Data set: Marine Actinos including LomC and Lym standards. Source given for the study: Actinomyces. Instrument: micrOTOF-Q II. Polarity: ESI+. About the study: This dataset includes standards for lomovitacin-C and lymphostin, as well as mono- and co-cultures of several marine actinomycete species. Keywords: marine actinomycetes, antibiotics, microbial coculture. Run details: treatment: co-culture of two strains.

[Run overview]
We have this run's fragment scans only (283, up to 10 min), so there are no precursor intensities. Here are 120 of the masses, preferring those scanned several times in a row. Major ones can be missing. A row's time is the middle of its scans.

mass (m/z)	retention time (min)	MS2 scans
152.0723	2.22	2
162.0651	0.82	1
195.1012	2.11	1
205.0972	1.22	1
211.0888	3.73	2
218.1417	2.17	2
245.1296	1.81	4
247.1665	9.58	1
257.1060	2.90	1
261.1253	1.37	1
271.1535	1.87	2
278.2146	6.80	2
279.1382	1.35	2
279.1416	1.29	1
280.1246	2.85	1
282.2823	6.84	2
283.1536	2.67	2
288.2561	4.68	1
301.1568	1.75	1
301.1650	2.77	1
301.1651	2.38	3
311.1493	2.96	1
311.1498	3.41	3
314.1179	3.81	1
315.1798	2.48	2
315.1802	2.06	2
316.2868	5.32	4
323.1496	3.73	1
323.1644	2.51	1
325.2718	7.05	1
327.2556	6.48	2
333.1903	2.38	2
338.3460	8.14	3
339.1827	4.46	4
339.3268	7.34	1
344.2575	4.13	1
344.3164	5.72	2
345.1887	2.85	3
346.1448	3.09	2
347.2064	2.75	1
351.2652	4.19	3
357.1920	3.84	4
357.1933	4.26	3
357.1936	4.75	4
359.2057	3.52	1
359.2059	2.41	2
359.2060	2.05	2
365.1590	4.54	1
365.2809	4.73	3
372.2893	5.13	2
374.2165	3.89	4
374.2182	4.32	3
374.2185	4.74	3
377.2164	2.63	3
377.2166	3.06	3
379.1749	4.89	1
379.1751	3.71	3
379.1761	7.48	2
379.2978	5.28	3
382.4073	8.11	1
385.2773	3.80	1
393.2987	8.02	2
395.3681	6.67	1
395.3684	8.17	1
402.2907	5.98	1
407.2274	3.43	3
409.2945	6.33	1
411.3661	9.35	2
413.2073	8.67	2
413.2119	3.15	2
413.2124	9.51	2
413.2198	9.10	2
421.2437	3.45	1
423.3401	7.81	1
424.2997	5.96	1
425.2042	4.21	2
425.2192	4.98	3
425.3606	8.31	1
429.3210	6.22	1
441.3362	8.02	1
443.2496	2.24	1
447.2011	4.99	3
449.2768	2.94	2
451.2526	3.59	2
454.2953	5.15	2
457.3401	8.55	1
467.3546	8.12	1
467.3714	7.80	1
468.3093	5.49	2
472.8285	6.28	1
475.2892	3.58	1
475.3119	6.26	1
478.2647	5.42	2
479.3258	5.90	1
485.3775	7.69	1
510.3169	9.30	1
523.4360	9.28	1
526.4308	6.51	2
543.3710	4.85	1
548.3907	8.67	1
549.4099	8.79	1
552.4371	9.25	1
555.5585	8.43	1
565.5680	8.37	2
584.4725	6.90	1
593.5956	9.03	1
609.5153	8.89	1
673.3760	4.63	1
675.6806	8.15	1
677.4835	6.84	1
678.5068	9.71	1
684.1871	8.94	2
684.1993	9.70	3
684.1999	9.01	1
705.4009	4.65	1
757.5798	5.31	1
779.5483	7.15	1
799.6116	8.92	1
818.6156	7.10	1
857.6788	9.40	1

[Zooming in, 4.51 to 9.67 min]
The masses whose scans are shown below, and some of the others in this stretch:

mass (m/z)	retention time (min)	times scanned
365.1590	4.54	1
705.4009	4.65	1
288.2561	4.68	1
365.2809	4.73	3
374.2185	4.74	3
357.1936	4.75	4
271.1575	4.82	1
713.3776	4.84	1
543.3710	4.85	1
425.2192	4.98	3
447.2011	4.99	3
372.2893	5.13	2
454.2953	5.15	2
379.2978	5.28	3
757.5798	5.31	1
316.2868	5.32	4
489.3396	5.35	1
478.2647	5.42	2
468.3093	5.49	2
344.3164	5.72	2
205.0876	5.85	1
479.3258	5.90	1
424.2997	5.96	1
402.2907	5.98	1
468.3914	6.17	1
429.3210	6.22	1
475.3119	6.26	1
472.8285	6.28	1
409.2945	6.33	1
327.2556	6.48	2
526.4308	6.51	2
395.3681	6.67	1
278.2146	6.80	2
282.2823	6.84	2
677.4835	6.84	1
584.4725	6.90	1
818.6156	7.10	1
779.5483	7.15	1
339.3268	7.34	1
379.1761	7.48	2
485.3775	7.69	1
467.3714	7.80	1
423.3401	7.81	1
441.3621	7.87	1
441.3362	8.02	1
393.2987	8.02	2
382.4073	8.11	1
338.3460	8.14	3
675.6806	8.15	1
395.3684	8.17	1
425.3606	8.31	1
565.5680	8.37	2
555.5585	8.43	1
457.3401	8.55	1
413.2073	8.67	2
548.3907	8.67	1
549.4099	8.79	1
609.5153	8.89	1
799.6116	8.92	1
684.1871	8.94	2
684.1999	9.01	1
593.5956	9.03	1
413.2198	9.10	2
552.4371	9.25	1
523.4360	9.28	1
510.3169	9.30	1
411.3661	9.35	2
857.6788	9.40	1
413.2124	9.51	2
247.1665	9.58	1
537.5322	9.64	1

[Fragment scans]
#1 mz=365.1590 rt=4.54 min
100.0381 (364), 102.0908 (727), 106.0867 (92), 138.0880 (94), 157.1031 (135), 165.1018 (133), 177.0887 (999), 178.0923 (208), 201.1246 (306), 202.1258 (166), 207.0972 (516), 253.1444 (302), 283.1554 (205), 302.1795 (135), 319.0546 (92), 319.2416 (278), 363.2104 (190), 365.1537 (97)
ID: Small ions: 106.0867 C4H12NO2+. No formula scored well. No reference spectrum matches.

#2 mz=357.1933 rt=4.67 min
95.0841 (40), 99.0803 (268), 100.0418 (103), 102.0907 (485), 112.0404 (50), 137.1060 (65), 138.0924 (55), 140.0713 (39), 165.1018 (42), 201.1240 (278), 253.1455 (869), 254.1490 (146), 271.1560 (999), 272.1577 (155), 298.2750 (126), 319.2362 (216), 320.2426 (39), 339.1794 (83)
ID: Assigned ions: 271.1560 C10H24KN4O2+, 253.1455 C10H22KN4O+. Best ion formula, uncertain: C14H30KN4O4+. (p = 0.54).
Structure candidates for C14H30N4O4 [M+K]+, most likely first:
  18% NCCCCCN(O)C(=O)CCC(=O)NCCCCCNO (in silico)
  82% not listed

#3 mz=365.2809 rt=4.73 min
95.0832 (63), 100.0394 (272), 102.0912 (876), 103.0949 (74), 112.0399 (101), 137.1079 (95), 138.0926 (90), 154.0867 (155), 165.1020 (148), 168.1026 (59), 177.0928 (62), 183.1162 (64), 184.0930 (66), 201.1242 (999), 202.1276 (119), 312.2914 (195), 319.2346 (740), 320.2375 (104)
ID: Mass differences fit C2H6O to 319.2346. Candidate ion formulas, none certain: C21H37N2O3+ 0.45. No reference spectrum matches.

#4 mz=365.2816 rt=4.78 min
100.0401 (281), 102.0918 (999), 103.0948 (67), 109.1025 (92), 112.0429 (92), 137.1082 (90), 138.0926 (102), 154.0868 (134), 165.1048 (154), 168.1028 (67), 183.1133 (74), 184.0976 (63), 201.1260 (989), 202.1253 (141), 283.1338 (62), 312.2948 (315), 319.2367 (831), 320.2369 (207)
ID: Mass differences fit C2H6O to 319.2367. Candidate ion formulas, none certain: C21H37N2O3+ 0.57. Top candidate: [M+H]+ of C21H36N2O3. Under C21H37N2O3+: peaks explained: 201.1260 C9H17N2O3+, 102.0918 C5H12NO+. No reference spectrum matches.

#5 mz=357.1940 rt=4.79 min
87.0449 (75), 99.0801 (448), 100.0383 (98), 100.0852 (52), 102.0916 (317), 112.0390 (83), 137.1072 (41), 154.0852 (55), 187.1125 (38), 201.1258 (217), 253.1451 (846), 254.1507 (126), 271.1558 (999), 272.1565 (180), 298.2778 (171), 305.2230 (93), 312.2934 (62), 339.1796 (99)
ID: Best ion formula, uncertain: C14H30KN4O4+. (p = 0.54).
Structure candidates for C14H30N4O4 [M+K]+, most likely first:
  18% NCCCCCN(O)C(=O)CCC(=O)NCCCCCNO (in silico)
  82% not listed

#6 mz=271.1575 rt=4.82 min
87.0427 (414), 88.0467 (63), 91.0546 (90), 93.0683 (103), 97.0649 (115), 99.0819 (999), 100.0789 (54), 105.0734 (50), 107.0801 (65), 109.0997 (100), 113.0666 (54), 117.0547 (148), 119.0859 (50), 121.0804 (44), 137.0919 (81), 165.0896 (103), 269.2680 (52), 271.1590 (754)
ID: Small ions: 107.0801 C3H11N2O2+. Candidate ion formulas, none certain: C14H23O5+ 0.29. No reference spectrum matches.

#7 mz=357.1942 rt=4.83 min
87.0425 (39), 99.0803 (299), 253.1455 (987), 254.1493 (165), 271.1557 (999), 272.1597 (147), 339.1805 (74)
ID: Candidate ion formulas, none certain: C17H30N2O4P+ 0.47; C19H25N4O3+ 0.28. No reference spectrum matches.

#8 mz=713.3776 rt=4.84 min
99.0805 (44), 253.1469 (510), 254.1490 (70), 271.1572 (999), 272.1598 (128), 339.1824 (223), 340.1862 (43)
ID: No formula scored well. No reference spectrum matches.

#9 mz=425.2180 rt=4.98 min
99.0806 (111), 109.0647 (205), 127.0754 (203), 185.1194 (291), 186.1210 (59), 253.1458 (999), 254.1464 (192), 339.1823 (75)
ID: No formula scored well. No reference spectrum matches.

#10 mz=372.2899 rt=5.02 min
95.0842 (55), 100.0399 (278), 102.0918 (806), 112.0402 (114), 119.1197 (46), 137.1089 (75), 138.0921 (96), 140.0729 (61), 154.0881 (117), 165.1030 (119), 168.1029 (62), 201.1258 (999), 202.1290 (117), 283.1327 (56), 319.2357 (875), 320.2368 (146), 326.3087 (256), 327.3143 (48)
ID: Small ions: 154.0881 C8H12NO2+, 137.1089 C8H13N2+, 112.0402 C5H6NO2+. No formula scored well. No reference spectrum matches.

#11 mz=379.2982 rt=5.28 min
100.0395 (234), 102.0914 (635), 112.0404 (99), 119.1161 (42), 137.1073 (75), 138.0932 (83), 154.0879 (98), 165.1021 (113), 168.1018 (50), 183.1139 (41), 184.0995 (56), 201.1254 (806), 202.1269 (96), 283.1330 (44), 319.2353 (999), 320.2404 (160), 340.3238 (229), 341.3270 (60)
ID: Small ions: 138.0932 C8H12NO+, 112.0404 C5H6NO2+. Candidate ion formulas, none certain: C22H39N2O3+ 0.42. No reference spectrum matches.

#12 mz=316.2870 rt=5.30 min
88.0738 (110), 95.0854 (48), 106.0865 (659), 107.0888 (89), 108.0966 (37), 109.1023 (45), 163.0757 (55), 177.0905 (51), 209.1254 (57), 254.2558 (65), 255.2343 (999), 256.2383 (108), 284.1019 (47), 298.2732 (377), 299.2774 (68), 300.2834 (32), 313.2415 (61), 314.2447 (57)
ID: Mass differences fit H2O to 298.2732. Fragment formulas: 255.2343 C16H31O2+, 106.0865 C4H12NO2+. [M+H]+ of C18H37NO3; probably N,N-bis(2-hydroxyethyl)tetradecanamide, CCCCCCCCCCCCCC(=O)N(CCO)CCO or a near isomer. (p = 0.72) Likely class: Fatty Acyls.

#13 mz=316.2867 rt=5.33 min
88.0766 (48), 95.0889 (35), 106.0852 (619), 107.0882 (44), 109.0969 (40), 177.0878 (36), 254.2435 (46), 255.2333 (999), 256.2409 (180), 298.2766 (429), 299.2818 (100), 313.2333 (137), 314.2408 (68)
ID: Mass differences fit H2O to 298.2766. Fragments: 298.2766 C18H36NO2+, 255.2333 C16H31O2+, 106.0852 C4H12NO2+, 88.0766 C4H10NO+. [M+H]+ of C18H37NO3; probably N,N-bis(2-hydroxyethyl)tetradecanamide, CCCCCCCCCCCCCC(=O)N(CCO)CCO or a near isomer. (p = 0.73)

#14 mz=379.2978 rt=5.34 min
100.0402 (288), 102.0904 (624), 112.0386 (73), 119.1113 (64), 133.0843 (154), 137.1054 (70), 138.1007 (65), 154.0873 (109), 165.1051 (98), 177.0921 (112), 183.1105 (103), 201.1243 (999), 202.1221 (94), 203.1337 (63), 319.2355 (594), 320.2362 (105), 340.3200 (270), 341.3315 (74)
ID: Candidate ion formulas, none certain: C22H39N2O3+ 0.56. Top candidate: [M+H]+ of C22H38N2O3. Under C22H39N2O3+: peaks explained: 319.2355 C19H31N2O2+, 201.1243 C9H17N2O3+, 102.0904 C5H12NO+, 100.0402 C4H6NO2+. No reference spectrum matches.

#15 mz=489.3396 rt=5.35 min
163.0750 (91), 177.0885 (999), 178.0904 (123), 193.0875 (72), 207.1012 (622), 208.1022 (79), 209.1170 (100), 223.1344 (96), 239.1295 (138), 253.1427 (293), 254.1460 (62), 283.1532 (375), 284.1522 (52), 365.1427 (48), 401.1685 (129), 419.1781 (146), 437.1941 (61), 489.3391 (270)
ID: Candidate ion formulas, none certain: C25H49N2O5S+ 0.16. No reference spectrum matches.

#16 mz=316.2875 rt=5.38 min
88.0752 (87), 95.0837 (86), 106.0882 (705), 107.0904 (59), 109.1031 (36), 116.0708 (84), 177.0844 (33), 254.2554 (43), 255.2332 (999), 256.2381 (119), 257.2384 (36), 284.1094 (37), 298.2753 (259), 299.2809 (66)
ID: Mass differences fit H2O to 298.2753. Assigned product ions: 298.2753 C18H36NO2+, 255.2332 C16H31O2+, 106.0882 C4H12NO2+, 88.0752 C4H10NO+. [M+H]+ of C18H37NO3; probably N,N-bis(2-hydroxyethyl)tetradecanamide, CCCCCCCCCCCCCC(=O)N(CCO)CCO or a near isomer. (p = 0.73) Likely class: Fatty Acyls.

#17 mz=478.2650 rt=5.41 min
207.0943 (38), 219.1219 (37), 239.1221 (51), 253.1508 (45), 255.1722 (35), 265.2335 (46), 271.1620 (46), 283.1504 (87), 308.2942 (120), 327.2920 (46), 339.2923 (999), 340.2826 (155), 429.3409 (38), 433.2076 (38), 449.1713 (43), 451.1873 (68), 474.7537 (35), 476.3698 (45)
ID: Candidate ion formulas, none certain: C26H40NO5S+ 0.23. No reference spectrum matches.

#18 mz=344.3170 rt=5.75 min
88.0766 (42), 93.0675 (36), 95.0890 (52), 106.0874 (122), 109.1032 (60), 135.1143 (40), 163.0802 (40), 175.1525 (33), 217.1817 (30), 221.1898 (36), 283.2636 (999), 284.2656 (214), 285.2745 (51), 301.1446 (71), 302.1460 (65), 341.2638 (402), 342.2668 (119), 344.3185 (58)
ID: Peaks explained: 283.2636 C18H35O2+, 106.0874 C4H12NO2+. C20H42NO3+; most likely C20H41NO3 as [M+H]+. No structure assigned. (p = 0.80).
Structure candidates for C20H41NO3 [M+H]+, most likely first:
  39% N,N-bis(2-hydroxyethyl)hexadecanamide, CCCCCCCCCCCCCCCC(=O)N(CCO)CCO
  61% not listed

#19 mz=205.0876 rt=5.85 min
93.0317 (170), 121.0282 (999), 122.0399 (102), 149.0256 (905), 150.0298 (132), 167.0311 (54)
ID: Mass differences fit C4H8 to 149.0256. [M+H-H2O]+ of C12H14O4, probably Monobutyl phthalate, CCCCOC(=O)c1ccccc1C(=O)O. Much of the strong signal is not assigned to this ion.

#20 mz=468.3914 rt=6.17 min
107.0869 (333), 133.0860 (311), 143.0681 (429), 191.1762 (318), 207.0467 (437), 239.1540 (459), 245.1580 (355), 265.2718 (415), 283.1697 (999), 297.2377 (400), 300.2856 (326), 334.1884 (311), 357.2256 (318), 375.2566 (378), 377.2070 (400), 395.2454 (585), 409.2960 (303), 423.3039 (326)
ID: Best ion formula, uncertain: C24H54NO7+. This spectrum alone may not be enough to confirm it. Much of the strong signal is not assigned to this ion.

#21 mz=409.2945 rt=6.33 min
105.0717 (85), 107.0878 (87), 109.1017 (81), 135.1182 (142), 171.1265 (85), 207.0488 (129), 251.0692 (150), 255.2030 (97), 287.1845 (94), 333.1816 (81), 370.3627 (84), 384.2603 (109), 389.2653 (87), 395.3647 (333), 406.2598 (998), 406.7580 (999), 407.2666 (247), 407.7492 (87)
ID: Small ions: 135.1182 C10H15+. No formula scored well. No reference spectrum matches.

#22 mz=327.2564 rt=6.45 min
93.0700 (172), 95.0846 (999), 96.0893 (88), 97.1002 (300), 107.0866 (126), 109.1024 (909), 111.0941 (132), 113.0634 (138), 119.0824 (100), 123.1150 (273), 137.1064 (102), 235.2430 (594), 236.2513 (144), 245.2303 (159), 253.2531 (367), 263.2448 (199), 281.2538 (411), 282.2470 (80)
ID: Mass differences fit C2H2O3 to 253.2531. Fragments: 253.2531 C17H33O+, 235.2430 C17H31+, 109.1024 C8H13+, 95.0846 C7H11+. C19H35O4+; most likely C19H34O4 as [M+H]+. No structure assigned. (p = 0.78)

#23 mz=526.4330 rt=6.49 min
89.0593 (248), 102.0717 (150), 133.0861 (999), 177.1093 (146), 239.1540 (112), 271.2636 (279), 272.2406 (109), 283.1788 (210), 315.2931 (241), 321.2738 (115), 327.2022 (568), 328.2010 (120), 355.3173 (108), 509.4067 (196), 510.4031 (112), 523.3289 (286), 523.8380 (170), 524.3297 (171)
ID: Mass differences fit NH3 to 509.4067. Small ions: 89.0593 C4H9O2+. No formula scored well. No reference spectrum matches.

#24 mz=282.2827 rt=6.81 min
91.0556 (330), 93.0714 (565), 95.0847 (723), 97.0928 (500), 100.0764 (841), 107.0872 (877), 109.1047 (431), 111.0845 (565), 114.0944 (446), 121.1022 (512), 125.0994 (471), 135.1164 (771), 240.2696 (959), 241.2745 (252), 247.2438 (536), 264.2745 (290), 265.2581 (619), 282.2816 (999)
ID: Mass differences fit H2O + NH3 to 247.2438, C2H2O to 240.2696. Best ion formula, uncertain: C18H36NO+. This scan alone may not settle the call. (p = 0.76)

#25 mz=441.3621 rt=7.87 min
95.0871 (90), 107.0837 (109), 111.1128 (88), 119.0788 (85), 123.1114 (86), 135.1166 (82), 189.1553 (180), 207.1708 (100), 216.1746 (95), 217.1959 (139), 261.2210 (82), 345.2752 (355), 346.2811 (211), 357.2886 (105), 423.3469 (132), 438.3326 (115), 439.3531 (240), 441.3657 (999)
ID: Mass differences fit H2O to 423.3469. Small ions: 95.0871 C7H11+. No formula scored well. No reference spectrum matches.

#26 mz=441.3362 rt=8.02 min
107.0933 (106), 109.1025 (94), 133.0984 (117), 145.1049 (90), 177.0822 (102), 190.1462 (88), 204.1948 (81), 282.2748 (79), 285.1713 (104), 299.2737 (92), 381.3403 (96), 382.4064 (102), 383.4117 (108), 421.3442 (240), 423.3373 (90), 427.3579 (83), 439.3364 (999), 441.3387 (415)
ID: Small ions: 109.1025 C8H13+. No formula scored well. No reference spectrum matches.

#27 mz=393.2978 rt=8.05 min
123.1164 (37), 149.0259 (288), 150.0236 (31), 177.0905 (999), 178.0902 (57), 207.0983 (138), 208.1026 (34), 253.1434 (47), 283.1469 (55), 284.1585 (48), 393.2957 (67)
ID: Candidate ion formulas, none certain: C19H41N2O6+ 0.08. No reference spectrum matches.

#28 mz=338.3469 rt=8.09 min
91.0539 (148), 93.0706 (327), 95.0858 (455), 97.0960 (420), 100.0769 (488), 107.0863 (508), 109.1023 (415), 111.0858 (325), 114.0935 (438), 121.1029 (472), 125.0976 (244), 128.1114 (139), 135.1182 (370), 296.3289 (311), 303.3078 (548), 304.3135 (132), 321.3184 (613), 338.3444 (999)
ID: Mass differences fit NH3 to 321.3184, H2O + NH3 to 303.3078. Assigned product ions: 321.3184 C22H41O+, 303.3078 C22H39+, 107.0863 C8H11+, 100.0769 C5H10NO+. Tentatively the lipid FA 22:1 amide (C22H43NO, [M+H]+). (p = 0.56)

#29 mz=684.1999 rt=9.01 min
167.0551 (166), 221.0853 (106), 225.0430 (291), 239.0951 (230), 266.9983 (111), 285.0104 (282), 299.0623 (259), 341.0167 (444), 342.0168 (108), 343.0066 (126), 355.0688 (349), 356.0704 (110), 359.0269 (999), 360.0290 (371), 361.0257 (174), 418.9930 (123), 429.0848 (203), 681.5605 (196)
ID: Reads as siloxane background ion. (p = 0.95)

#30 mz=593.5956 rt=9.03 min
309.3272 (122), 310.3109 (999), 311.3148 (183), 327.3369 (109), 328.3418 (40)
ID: Fragments: 327.3369 C20H43N2O+, 310.3109 C20H40NO+, 309.3272 C20H41N2+. [M+H]+ of C38H76N2O2; probably CCCCCCCCCCCCCCCCCC(=O)NCCNC(=O)CCCCCCCCCCCCCCCCC or a near isomer. (p = 0.75)

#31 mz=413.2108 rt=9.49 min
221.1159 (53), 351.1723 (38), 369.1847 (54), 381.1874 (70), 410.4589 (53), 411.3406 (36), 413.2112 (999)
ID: Fragment formulas: 381.1874 C14H26N6NaO5+, 351.1723 C13H24N6NaO4+. [M+Na]+ of C15H30N6O6; best candidate, uncertain: Hexa(methoxymethyl)melamine, COCN(COC)c1nc(N(COC)COC)nc(N(COC)COC)n1. (p = 0.55)

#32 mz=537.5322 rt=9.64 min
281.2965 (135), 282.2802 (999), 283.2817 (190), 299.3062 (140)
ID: Peaks explained: 299.3062 C18H39N2O+, 282.2802 C18H36NO+. Tentatively N-[2-(hexadecanoylamino)ethyl]hexadecanamide, CCCCCCCCCCCCCCCC(=O)NCCNC(=O)CCCCCCCCCCCCCCC or a related isomer (C34H68N2O2, [M+H]+). (p = 0.68) Likely class: Fatty Acyls.

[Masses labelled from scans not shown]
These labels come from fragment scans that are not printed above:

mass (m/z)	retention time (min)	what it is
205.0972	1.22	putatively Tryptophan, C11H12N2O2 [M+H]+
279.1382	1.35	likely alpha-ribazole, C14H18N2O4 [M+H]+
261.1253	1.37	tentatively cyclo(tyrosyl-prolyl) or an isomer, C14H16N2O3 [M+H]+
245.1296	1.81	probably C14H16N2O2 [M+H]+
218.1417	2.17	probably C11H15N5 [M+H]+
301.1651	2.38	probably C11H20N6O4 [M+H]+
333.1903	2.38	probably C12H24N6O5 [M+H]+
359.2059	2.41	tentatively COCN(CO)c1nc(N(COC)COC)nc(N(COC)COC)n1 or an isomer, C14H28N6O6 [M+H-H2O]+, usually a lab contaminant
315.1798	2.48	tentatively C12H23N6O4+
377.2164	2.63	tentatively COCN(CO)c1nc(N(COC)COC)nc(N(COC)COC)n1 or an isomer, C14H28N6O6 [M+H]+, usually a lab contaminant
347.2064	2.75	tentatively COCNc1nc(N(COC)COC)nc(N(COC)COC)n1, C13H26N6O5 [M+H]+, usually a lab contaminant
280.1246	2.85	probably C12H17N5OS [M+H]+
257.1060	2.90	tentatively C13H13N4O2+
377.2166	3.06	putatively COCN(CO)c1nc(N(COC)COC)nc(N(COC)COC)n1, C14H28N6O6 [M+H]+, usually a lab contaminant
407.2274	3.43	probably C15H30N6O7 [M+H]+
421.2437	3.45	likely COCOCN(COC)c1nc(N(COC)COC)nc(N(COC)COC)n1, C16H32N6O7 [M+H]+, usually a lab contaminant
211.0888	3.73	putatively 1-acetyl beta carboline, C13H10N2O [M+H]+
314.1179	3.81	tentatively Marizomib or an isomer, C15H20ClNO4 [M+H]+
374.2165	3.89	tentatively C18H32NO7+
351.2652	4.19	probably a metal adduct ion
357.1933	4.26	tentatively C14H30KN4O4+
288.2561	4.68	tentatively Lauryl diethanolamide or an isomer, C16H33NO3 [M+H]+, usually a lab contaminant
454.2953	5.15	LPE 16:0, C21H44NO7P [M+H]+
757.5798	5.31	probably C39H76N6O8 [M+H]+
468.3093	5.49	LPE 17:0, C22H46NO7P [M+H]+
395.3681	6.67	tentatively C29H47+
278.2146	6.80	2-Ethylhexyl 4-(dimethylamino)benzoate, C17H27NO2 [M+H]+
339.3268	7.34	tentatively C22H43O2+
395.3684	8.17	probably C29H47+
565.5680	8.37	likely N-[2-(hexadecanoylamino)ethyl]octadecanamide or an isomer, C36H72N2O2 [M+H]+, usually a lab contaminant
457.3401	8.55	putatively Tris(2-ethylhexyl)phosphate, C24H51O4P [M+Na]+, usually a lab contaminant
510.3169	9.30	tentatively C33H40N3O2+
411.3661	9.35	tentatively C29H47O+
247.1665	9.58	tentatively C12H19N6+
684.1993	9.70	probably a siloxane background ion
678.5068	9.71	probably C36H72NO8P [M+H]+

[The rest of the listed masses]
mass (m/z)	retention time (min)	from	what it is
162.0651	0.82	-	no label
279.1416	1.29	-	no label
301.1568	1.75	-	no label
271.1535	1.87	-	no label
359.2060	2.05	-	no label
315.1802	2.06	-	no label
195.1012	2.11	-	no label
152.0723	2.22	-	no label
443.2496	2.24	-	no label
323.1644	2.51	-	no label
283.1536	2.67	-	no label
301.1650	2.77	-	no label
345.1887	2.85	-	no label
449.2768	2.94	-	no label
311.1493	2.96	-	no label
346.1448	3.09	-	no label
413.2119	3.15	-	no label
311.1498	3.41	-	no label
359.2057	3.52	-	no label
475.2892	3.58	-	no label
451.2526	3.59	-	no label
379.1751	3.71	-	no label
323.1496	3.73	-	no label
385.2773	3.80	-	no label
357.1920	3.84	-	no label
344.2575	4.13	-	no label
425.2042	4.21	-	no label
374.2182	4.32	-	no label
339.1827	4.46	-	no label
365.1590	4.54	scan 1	no label
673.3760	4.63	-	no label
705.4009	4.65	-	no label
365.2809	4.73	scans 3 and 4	no label
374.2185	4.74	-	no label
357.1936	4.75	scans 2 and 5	tentatively C14H30KN4O4+
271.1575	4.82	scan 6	no label
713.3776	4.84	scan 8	no label
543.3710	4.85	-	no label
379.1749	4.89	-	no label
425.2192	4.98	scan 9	no label
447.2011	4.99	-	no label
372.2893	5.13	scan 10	no label
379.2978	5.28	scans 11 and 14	no label
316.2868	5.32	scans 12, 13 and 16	likely N,N-bis(2-hydroxyethyl)tetradecanamide or an isomer, C18H37NO3 [M+H]+, usually a lab contaminant
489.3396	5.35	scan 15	no label
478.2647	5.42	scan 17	no label
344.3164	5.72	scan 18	probably C20H41NO3 [M+H]+
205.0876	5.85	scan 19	likely Monobutyl phthalate, C12H14O4 [M+H-H2O]+ (the spectrum may be mixed), usually a lab contaminant
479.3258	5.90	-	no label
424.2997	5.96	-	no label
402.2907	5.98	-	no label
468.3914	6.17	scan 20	tentatively C24H54NO7+ (the spectrum may be mixed)
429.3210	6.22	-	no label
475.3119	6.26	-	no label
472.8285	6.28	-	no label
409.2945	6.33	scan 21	no label
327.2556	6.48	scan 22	probably C19H34O4 [M+H]+
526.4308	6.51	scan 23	no label
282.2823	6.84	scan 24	tentatively C18H36NO+
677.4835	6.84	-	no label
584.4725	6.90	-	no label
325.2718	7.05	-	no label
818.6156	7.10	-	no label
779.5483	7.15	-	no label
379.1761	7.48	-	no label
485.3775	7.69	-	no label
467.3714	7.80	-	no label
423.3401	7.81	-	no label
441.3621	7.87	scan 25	no label
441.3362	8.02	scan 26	no label
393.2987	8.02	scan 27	no label
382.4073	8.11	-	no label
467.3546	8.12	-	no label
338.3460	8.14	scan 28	tentatively FA 22:1 amide, C22H43NO [M+H]+, usually a lab contaminant
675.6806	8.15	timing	probably [2M+H]+ of the molecule that gives 338.3460 (tentatively FA 22:1 amide), usually a lab contaminant
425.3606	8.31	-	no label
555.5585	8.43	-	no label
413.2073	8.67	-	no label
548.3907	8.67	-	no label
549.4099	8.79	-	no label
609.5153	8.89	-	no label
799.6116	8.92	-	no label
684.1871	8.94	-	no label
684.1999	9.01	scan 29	probably a siloxane background ion
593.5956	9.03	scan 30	likely CCCCCCCCCCCCCCCCCC(=O)NCCNC(=O)CCCCCCCCCCCCCCCCC or an isomer, C38H76N2O2 [M+H]+, usually a lab contaminant
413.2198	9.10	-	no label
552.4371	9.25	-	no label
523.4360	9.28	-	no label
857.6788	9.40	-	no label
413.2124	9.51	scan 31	tentatively Hexa(methoxymethyl)melamine, C15H30N6O6 [M+Na]+, usually a lab contaminant
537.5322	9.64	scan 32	tentatively N-[2-(hexadecanoylamino)ethyl]hexadecanamide or an isomer, C34H68N2O2 [M+H]+, usually a lab contaminant

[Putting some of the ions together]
- At 8.14 min, 2 masses probably come from one molecule, tentatively FA 22:1 amide (C22H43NO), usually a lab contaminant: 338.3460 [M+H]+ and 675.6806 [2M+H]+.